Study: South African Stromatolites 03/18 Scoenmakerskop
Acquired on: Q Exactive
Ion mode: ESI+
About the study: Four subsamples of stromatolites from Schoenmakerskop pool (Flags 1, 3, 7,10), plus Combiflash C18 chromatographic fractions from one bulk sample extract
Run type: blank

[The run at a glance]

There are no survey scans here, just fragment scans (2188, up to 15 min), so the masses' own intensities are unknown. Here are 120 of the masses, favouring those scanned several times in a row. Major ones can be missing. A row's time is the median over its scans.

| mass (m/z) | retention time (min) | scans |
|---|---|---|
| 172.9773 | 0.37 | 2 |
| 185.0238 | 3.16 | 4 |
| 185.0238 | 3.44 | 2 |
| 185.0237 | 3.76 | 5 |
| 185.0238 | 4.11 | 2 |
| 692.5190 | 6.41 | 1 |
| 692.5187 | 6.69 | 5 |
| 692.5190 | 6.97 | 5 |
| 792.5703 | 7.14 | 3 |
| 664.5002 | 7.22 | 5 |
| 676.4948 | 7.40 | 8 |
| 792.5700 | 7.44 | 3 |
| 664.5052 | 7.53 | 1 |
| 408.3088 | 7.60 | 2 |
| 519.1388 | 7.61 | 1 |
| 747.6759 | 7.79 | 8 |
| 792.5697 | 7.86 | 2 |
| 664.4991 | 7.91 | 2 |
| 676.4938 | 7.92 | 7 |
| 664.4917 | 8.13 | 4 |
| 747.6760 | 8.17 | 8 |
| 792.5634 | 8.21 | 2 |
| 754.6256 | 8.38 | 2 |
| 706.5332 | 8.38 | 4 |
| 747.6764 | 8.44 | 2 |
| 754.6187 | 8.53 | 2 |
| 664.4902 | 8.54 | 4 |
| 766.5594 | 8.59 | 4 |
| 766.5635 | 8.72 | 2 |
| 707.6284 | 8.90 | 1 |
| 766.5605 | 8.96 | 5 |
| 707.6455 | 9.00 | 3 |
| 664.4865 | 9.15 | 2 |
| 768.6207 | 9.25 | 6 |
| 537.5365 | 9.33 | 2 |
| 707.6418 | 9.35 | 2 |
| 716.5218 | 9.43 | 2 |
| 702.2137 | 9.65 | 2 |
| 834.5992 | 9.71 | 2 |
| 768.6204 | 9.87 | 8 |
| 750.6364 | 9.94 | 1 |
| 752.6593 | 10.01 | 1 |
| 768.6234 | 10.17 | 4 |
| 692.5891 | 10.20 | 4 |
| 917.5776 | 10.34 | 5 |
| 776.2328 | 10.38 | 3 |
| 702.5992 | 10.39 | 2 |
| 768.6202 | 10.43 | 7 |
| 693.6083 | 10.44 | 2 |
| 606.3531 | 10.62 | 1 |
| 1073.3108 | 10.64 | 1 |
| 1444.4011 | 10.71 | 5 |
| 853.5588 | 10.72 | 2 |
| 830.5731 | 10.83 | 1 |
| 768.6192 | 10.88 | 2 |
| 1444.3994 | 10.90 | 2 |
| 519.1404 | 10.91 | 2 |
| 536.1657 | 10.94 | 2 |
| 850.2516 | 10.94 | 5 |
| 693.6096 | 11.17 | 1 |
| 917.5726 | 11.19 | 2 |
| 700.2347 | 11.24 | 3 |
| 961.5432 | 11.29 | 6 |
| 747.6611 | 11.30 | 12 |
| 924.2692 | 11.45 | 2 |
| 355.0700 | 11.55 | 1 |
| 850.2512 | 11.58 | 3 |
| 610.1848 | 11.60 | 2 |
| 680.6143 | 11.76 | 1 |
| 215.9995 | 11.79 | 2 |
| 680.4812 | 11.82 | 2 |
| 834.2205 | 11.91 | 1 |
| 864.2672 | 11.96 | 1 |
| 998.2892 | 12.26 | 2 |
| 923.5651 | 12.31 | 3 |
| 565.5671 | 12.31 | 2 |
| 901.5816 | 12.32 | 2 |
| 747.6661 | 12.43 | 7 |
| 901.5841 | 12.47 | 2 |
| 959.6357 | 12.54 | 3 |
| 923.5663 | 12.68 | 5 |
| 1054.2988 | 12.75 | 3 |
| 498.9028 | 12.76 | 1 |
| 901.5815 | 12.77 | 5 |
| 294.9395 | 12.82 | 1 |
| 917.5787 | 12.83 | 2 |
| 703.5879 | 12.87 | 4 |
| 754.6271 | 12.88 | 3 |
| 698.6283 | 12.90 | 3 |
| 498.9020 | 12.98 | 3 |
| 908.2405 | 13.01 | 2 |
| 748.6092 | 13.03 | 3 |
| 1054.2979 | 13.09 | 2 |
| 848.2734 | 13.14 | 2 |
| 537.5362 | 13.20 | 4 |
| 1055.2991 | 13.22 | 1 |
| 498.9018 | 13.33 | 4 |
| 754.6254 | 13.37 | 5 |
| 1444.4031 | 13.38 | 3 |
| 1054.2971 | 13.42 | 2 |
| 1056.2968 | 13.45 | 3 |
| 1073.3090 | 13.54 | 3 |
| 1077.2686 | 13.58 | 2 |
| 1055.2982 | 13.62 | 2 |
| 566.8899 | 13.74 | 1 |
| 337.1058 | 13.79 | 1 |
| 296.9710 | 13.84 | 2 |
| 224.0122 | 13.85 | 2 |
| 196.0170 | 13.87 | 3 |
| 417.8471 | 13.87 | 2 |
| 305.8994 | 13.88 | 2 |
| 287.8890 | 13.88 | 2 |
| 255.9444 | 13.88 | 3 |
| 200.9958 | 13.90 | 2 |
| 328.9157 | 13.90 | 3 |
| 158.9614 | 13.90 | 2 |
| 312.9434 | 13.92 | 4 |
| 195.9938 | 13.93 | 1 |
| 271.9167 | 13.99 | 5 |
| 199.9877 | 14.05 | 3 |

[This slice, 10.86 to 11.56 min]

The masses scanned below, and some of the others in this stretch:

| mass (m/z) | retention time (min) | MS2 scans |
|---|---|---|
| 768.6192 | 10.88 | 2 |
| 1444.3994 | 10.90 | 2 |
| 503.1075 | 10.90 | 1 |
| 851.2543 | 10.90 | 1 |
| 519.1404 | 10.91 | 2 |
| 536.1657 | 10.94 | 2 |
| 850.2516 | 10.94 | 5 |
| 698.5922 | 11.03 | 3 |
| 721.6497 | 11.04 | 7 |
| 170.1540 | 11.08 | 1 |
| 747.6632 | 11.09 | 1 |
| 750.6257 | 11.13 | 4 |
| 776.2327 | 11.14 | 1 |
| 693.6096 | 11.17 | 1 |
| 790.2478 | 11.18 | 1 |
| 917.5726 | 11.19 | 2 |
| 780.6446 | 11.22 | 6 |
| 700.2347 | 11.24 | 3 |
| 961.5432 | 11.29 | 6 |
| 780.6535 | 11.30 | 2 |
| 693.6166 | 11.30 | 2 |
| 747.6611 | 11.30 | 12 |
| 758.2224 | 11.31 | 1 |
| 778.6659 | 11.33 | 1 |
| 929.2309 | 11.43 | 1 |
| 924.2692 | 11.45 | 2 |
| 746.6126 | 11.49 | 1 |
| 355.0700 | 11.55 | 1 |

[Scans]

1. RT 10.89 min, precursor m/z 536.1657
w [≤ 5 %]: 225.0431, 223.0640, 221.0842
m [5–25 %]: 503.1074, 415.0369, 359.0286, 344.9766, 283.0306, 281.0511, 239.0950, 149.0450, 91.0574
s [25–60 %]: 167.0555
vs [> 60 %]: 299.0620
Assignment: Likely siloxane background ion. (p = 0.95)

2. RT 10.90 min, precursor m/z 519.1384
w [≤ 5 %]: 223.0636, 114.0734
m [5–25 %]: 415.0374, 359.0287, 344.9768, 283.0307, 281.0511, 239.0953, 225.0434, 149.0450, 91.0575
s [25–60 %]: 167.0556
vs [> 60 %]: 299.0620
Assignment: Likely siloxane background ion. (p = 0.95)

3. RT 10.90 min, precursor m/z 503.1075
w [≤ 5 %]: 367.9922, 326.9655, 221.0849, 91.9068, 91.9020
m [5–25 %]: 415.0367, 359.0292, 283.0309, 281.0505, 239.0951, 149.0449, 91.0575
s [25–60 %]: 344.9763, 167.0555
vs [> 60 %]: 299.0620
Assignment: Likely siloxane background ion. (p = 0.95)

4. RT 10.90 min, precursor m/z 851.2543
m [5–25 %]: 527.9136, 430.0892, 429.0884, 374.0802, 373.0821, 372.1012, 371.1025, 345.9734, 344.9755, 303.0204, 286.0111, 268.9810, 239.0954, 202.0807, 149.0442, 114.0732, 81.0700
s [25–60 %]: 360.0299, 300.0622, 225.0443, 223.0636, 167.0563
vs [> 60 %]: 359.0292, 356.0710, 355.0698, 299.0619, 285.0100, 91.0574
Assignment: Likely siloxane background ion. (p = 0.95)

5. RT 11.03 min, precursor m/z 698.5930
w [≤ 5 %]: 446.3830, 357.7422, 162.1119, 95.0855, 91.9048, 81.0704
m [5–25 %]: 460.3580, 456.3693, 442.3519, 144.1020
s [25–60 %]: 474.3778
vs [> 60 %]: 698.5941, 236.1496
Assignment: Fragments are those of a DGTS or DGTA betaine lipid. Mass fits DGTS 31:0, C41H79NO7, as [M+H]+.
Peak assignments:
144.1020 C7H14NO2+
162.1119 C7H16NO3+
236.1496 C10H22NO5+
442.3519 C25H48NO5+
446.3830 C25H52NO5+
456.3693 C26H50NO5+
474.3778 C26H52NO6+
698.5941 C41H80NO7+ (precursor)

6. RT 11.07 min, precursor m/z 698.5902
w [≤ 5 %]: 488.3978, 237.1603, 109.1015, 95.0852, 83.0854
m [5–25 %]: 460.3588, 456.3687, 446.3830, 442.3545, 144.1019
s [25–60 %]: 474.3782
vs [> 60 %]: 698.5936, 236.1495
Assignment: DGTS or DGTA betaine lipid; DGTS 31:0; C41H79NO7; [M+H]+. Sum composition; the individual chains are not resolved.
Peak assignments:
144.1019 C7H14NO2+
236.1495 C10H22NO5+
442.3545 C25H48NO5+
446.3830 C25H52NO5+
456.3687 C26H50NO5+
474.3782 C26H52NO6+
488.3978 C27H54NO6+
698.5936 C41H80NO7+ (precursor)

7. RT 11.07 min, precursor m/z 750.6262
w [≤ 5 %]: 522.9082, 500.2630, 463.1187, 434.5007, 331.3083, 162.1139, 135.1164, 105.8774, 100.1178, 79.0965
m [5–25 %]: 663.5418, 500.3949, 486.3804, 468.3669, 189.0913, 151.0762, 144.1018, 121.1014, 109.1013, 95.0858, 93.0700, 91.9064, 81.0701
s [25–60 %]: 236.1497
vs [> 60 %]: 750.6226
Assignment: DGTS 35:2, C45H83NO7, [M+H]+; DGTS or DGTA betaine lipid by its class-specific fragments. Sum composition; the individual chains are not resolved.
Peak assignments:
81.0701 C6H9+
93.0700 C7H9+
95.0858 C7H11+
109.1013 C8H13+
121.1014 C9H13+
135.1164 C10H15+
144.1018 C7H14NO2+
151.0762 C9H11O2+
162.1139 C7H16NO3+
189.0913 C12H13O2+
236.1497 C10H22NO5+
468.3669 C27H50NO5+
486.3804 C27H52NO6+
500.3949 C28H54NO6+
663.5418 C40H73NO6+•
750.6226 C45H84NO7+ (precursor)

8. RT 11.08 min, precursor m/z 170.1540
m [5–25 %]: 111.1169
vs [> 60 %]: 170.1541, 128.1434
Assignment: Likely formula C10H19NO ([M+H]+, ion C10H20NO+). (p = 0.90).
Peak assignments:
111.1169 C8H15+
128.1434 C8H18N+
170.1541 C10H20NO+ (precursor)

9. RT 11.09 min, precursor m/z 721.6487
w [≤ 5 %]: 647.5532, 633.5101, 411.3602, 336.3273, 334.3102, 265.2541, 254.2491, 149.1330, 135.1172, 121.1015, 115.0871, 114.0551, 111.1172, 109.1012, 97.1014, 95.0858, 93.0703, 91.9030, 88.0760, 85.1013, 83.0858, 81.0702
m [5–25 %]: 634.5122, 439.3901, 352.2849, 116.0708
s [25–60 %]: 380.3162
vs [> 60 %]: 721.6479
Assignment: Low-mass fragments fit 116.0708 C5H10NO2+, 115.0871 C5H11N2O+, 97.1014 C7H13+, 95.0858 C7H11+, 83.0858 C6H11+, 81.0702 C6H9+.

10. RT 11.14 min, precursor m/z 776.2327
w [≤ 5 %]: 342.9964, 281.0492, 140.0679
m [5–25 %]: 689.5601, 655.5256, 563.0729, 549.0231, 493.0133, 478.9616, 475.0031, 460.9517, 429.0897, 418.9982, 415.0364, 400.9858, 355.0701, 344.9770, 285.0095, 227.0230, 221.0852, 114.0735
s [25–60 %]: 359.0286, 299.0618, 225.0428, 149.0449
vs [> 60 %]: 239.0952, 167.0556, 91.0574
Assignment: Likely siloxane background ion. (p = 0.95)

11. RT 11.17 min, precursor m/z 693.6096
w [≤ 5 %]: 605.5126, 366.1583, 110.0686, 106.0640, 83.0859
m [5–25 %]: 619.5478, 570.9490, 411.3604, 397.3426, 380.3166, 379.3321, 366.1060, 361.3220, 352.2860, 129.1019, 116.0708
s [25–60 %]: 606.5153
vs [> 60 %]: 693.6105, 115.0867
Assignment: Likely formula C42H80N2O5 ([M+H]+, ion C42H81N2O5+). This scan alone may not settle the call. (p = 0.72).
Possible structures for C42H80N2O5 [M+H]+ (probability):
0.10 CCCCCCCCC=CCCCCCCCC(=O)OC(CCCCCCCCCC)CCCCCCCC(=O)NC(CCCN)C(=O)O
0.05 CCCCCCCCC=CCCCCCCCC(=O)OC(CCCCCCCCCCCCCCCC)CC(=O)NC(CCCN)C(=O)O (in silico)
0.03 CCCCCCCCCCCCCCCC(CC(=O)NC(CCCN)C(=O)O)OC(=O)CCCCCCCCCC1CC1CCCCCC
0.82 not listed
Peak assignments:
83.0859 C6H11+
115.0867 C5H11N2O+
116.0708 C5H10NO2+
129.1019 C6H13N2O+
352.2860 C21H38NO3+
361.3220 C23H41N2O+
379.3321 C23H43N2O2+
380.3166 C23H42NO3+
397.3426 C23H45N2O3+
411.3604 C24H47N2O3+
605.5126 C38H69O5+
693.6105 C42H81N2O5+ (precursor)

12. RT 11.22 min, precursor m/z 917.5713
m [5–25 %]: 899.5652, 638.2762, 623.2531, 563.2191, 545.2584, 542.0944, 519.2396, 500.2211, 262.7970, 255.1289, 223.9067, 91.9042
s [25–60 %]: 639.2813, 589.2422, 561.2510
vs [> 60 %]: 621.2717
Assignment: Ion formula probably C56H77N4O7+. This scan alone may not settle the call. (p = 0.63).
Possible structures for C56H76N4O7 [M+H]+ (probability):
0.22 C=Cc1c(C)c2cc3nc(c4c5nc(cc6[nH]c(cc1[nH]2)c(C)c6CC)C(C)=C5C(=O)OC4(OC)C(=O)OC)C(CCC(=O)OCC=C(C)CCCC(C)CCCC(C)CCCC(C)C)C3C
0.15 C=Cc1c2[nH]c(c1C)C=C1N=C(C(=C(O)C(=O)OC)C3=NC(=CC4=NC(=C2)C(C)=C4CC)C(C)=C3C(=O)OC)C(CCC(=O)OCC=C(C)CCCC(C)CCCC(C)CCCC(C)C)C1C
0.63 not listed
Peak assignments:
255.1289 C7H19N4O6+
561.2510 C34H33N4O4+
563.2191 C34H31N2O6+
589.2422 C35H33N4O5+
621.2717 C36H37N4O6+
623.2531 C35H35N4O7+
639.2813 C36H39N4O7+
899.5652 C56H75N4O6+

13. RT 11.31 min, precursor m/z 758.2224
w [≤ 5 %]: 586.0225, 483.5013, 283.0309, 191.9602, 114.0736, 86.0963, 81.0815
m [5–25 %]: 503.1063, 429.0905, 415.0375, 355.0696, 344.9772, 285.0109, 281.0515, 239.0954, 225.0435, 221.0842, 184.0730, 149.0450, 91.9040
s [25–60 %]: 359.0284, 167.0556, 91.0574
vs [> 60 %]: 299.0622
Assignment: Likely siloxane background ion. (p = 0.95)

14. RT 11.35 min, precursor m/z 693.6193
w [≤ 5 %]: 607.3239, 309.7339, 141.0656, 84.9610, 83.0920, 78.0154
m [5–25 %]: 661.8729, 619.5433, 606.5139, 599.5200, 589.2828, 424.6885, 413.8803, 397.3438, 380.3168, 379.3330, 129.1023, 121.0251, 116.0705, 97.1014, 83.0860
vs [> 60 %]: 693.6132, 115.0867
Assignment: Likely formula C42H80N2O5 ([M+H]+, ion C42H81N2O5+). (p = 0.86). Likely class: Carboxylic acids and derivatives.
Peak assignments:
83.0860 C6H11+
97.1014 C7H13+
115.0867 C5H11N2O+
116.0705 C5H10NO2+
121.0251 C2H5N2O4+
129.1023 C6H13N2O+
141.0656 C6H9N2O2+
379.3330 C23H43N2O2+
380.3168 C23H42NO3+
397.3438 C23H45N2O3+
606.5139 C37H68NO5+
619.5433 C38H71N2O4+
693.6132 C42H81N2O5+ (precursor)

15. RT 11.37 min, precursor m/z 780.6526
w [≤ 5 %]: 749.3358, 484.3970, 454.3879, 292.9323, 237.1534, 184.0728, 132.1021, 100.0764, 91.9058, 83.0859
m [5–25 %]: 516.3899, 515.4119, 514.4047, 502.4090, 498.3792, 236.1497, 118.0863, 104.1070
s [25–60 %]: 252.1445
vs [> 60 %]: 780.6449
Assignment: Low-mass fragments fit 118.0863 C5H12NO2+, 104.1070 C5H14NO+, 100.0764 C5H10NO+, 83.0859 C6H11+. Possible markers: 104.1070 (choline).

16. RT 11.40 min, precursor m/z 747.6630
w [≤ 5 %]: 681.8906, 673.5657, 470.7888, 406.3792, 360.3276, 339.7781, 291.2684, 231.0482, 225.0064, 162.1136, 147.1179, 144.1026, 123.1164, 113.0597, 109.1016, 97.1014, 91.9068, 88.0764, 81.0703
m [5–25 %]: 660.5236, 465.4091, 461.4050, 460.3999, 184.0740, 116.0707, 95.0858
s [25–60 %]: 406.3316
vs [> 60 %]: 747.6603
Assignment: Low-mass fragments fit 116.0707 C5H10NO2+, 109.1016 C8H13+, 95.0858 C7H11+, 81.0703 C6H9+.

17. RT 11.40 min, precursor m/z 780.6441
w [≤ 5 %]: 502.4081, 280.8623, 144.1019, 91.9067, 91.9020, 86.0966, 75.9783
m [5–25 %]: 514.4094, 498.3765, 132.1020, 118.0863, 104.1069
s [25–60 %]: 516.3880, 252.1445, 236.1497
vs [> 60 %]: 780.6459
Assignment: Low-mass fragments fit 118.0863 C5H12NO2+, 104.1069 C5H14NO+, 86.0966 C5H12N+. Possible markers: 104.1069 (choline).

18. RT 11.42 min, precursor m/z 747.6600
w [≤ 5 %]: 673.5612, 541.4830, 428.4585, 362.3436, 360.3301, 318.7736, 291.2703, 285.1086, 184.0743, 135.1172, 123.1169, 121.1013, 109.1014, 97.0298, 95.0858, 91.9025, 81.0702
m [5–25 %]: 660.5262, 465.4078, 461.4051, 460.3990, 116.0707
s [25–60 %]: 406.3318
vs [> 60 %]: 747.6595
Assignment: Low-mass fragments fit 121.1013 C9H13+, 116.0707 C5H10NO2+, 109.1014 C8H13+, 95.0858 C7H11+, 81.0702 C6H9+.

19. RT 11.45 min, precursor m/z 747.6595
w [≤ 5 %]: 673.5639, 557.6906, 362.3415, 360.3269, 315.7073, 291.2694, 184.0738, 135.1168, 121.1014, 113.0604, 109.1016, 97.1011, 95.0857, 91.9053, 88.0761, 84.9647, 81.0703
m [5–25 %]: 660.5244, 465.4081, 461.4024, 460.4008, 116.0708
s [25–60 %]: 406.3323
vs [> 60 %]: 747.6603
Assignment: Low-mass fragments fit 135.1168 C10H15+, 121.1014 C9H13+, 116.0708 C5H10NO2+, 109.1016 C8H13+, 95.0857 C7H11+, 81.0703 C6H9+.

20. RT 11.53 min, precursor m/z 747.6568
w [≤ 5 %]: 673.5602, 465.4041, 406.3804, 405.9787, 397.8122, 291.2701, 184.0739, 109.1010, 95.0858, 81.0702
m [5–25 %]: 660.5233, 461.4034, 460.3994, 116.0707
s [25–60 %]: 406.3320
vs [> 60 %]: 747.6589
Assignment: Low-mass fragments fit 116.0707 C5H10NO2+, 95.0858 C7H11+, 81.0702 C6H9+.

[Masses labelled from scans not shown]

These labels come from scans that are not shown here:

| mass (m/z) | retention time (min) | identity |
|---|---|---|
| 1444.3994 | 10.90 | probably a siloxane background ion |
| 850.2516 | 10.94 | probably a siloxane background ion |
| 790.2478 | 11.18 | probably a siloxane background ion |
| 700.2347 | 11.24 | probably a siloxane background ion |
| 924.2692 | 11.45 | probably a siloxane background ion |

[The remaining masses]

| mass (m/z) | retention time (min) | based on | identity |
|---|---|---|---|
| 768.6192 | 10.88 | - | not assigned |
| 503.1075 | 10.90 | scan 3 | probably a siloxane background ion |
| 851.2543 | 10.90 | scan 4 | probably a siloxane background ion |
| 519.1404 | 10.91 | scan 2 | probably a siloxane background ion |
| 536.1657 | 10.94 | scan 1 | probably a siloxane background ion |
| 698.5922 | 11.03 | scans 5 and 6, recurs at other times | DGTS 31:0, C41H79NO7 [M+H]+ (perhaps background, or a peak's tail) |
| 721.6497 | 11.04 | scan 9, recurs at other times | not assigned (perhaps background, or a peak's tail) |
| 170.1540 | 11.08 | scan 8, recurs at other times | probably C10H19NO [M+H]+ (perhaps background, or a peak's tail) |
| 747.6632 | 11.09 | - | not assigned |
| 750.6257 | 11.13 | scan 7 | DGTS 35:2, C45H83NO7 [M+H]+ |
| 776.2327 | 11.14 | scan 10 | probably a siloxane background ion |
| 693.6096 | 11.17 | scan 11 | probably C42H80N2O5 [M+H]+ |
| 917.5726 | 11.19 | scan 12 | tentatively C56H77N4O7+ |
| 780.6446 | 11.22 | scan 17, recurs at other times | not assigned (perhaps background, or a peak's tail) |
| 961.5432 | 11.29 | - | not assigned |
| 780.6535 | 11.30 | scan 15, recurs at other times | not assigned (perhaps background, or a peak's tail) |
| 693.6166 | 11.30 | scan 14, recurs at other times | probably C42H80N2O5 [M+H]+ (perhaps background, or a peak's tail) |
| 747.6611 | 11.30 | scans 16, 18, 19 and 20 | not assigned |
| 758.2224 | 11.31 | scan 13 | probably a siloxane background ion |
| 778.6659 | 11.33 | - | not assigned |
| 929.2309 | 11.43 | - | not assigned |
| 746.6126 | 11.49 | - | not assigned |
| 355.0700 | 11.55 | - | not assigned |